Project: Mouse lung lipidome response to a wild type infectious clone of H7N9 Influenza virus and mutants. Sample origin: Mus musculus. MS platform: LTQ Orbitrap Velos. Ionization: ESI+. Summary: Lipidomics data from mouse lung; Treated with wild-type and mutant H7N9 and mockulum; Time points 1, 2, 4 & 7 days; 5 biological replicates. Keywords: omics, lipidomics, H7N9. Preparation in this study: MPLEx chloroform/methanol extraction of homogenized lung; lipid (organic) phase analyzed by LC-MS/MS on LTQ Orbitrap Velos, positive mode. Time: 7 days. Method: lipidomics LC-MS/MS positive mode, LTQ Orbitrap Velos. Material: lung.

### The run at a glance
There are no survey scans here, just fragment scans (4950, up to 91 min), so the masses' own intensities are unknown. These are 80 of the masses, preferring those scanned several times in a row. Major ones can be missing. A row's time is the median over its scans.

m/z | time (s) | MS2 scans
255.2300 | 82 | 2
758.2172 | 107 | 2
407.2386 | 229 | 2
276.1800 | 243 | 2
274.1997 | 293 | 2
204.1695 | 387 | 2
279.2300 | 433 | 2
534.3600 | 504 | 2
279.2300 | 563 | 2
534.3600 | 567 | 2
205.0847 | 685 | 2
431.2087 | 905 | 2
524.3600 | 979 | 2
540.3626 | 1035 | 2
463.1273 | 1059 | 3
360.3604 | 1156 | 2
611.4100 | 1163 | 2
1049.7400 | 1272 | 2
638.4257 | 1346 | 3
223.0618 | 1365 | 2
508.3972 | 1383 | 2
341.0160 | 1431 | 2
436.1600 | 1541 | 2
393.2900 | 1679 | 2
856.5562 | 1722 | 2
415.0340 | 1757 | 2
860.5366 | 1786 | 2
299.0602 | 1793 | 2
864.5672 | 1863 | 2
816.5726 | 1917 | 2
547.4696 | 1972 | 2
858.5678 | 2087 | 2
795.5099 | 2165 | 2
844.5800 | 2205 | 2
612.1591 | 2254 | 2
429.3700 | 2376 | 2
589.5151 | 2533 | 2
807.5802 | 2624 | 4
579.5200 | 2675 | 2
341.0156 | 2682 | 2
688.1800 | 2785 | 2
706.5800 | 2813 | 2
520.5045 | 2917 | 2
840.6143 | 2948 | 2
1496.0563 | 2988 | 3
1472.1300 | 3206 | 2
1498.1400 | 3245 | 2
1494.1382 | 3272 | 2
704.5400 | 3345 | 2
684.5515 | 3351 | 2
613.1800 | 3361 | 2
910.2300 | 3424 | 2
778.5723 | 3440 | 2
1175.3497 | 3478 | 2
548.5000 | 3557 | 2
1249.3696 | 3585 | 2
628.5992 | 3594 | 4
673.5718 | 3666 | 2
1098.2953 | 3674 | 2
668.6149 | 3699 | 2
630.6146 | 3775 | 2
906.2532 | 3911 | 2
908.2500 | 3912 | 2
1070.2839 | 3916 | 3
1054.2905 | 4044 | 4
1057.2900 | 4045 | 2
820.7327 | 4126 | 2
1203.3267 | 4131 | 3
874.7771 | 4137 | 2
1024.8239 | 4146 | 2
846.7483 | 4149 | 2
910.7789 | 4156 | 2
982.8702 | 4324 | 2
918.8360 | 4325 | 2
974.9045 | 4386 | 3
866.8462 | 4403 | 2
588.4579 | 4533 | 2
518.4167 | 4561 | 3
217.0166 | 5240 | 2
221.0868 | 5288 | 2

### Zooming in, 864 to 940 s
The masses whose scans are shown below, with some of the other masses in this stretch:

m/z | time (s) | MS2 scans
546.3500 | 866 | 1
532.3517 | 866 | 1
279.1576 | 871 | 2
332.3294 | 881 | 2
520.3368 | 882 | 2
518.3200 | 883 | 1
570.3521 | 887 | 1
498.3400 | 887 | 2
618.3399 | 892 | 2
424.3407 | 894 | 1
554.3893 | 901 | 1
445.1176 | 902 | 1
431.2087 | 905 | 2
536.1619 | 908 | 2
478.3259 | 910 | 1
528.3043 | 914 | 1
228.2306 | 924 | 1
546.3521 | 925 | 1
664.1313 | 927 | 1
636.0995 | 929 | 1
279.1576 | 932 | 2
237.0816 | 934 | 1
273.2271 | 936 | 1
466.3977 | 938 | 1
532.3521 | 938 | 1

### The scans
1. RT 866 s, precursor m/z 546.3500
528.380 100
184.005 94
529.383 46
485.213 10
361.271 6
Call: The ion is C28H53NO7P+. This scan alone may not settle the call. Much of the strong signal is not assigned to this ion.

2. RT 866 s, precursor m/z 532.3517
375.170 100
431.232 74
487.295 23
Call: Ranked ion formulas (unconfirmed): C31H51NO4P+ 0.77. Top candidate: [M+H]+ of C31H50NO4P. If C31H51NO4P+: peaks explained: 487.295 C29H44O4P+, 431.232 C25H36O4P+, 375.170 C21H28O4P+. Losses from the precursor: C2H7N to 487.295.

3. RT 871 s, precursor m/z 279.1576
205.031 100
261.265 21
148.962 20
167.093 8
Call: The ion is C16H23O4+. This scan alone may not settle the call. Much of the strong signal is not assigned to this ion.

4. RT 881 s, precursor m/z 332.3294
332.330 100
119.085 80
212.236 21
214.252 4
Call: Tentatively dodecyl-[(4-ethylphenyl)methyl]-dimethylazanium, CCCCCCCCCCCC[N+](C)(C)Cc1ccc(CC)cc1 or a related isomer (C23H42N, [M]+). Likely class: Benzene and substituted derivatives.
Ranked candidates for C23H42N [M]+: dodecyl-[(4-ethylphenyl)methyl]-dimethylazanium, CCCCCCCCCCCC[N+](C)(C)Cc1ccc(CC)cc1 42% | something else 58%

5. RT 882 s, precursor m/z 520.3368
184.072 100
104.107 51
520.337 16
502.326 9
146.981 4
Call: Fragment formulas: 502.326 C26H49NO6P+, 184.072 C5H15NO4P+, 104.107 C5H14NO+. Likely formula C26H50NO7P ([M+H]+, ion C26H51NO7P+). Likely class: Glycerophospholipids.

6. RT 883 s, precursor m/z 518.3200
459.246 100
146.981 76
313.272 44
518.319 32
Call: Assigned product ions: 459.246 C21H41NaO7P+, 313.272 C19H37O3+, 146.981 C2H5NaO4P+. Likely formula C24H50NO7P ([M+Na]+, ion C24H50NNaO7P+). Likely class: Glycerophospholipids.

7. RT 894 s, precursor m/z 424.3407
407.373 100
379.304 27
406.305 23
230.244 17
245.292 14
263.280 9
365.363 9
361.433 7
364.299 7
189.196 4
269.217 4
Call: Best ion formula, uncertain: C25H46NO4+. This scan alone may not settle the call. Much of the strong signal is not assigned to this ion.

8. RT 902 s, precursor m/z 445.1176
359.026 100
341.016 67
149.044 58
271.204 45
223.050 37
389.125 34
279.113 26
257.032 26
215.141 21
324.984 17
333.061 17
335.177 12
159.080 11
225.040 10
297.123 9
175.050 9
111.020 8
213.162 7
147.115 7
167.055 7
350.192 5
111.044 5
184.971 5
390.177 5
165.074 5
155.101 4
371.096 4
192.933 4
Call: Reads as siloxane background ion.

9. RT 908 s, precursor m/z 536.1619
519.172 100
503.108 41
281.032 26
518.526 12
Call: Reads as siloxane background ion. This scan alone may not settle the call.

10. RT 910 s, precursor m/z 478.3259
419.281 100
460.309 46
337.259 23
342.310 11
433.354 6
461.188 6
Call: The ion is C24H49NO6P+. This scan alone may not settle the call.

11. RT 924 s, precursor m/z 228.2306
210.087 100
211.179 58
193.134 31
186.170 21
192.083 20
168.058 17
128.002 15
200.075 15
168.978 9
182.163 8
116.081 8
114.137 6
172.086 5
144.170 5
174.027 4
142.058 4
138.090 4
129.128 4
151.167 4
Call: Best ion formula, uncertain: C14H30NO+. Much of the strong signal is not assigned to this ion.

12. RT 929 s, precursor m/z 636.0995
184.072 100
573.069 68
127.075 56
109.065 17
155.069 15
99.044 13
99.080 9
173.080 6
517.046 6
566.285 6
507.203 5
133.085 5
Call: Low-mass fragments fit 127.075 C7H11O2+, 109.065 C7H9O+, 99.080 C6H11O+, 99.044 C5H7O2+.

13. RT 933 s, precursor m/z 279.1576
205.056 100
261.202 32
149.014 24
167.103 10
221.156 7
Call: The ion is C16H23O4+. This scan alone may not settle the call. Much of the strong signal is not assigned to this ion.

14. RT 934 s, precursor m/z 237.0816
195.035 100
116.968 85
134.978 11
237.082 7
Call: Reads as inorganic or metal-containing ion.

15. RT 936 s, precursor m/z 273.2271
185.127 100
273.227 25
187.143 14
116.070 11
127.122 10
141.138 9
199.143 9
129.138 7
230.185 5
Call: Fragments: 187.143 C9H19N2O2+, 185.127 C9H17N2O2+, 127.122 C7H15N2+, 116.070 C5H10NO2+. Likely formula C13H28N4O2 ([M+H]+, ion C13H29N4O2+).

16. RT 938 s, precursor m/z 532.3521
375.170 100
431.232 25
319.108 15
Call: Ranked ion formulas (unconfirmed): C31H51NO4P+ 0.26.

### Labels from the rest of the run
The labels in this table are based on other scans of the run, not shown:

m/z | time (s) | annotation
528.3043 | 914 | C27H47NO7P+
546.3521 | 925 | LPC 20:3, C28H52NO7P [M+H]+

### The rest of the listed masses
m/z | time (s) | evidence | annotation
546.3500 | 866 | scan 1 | probably C28H53NO7P+ (the spectrum may be mixed)
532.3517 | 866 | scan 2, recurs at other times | not assigned (perhaps background, or a peak's tail)
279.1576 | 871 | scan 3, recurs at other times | probably C16H23O4+ (the spectrum may be mixed) (perhaps background, or a peak's tail)
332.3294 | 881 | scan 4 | tentatively dodecyl-[(4-ethylphenyl)methyl]-dimethylazanium or an isomer, C23H42N [M]+, usually a lab contaminant
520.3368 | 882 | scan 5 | probably C26H50NO7P [M+H]+
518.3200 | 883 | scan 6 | probably C24H50NO7P [M+Na]+
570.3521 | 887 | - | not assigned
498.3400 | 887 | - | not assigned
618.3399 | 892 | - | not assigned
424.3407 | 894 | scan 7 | tentatively C25H46NO4+ (the spectrum may be mixed)
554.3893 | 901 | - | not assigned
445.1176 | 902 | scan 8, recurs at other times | probably a siloxane background ion (perhaps background, or a peak's tail)
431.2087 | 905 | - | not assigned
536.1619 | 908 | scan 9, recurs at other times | probably a siloxane background ion (perhaps background, or a peak's tail)
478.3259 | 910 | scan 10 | probably C24H49NO6P+
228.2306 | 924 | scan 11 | tentatively C14H30NO+ (the spectrum may be mixed)
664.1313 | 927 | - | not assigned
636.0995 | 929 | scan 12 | not assigned
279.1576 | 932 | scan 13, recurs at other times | probably C16H23O4+ (the spectrum may be mixed) (perhaps background, or a peak's tail)
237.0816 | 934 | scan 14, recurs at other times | probably an inorganic or metal-containing ion (perhaps background, or a peak's tail)
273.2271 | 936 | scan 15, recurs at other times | probably C13H28N4O2 [M+H]+ (perhaps background, or a peak's tail)
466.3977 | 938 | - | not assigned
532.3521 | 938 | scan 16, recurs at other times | not assigned (perhaps background, or a peak's tail)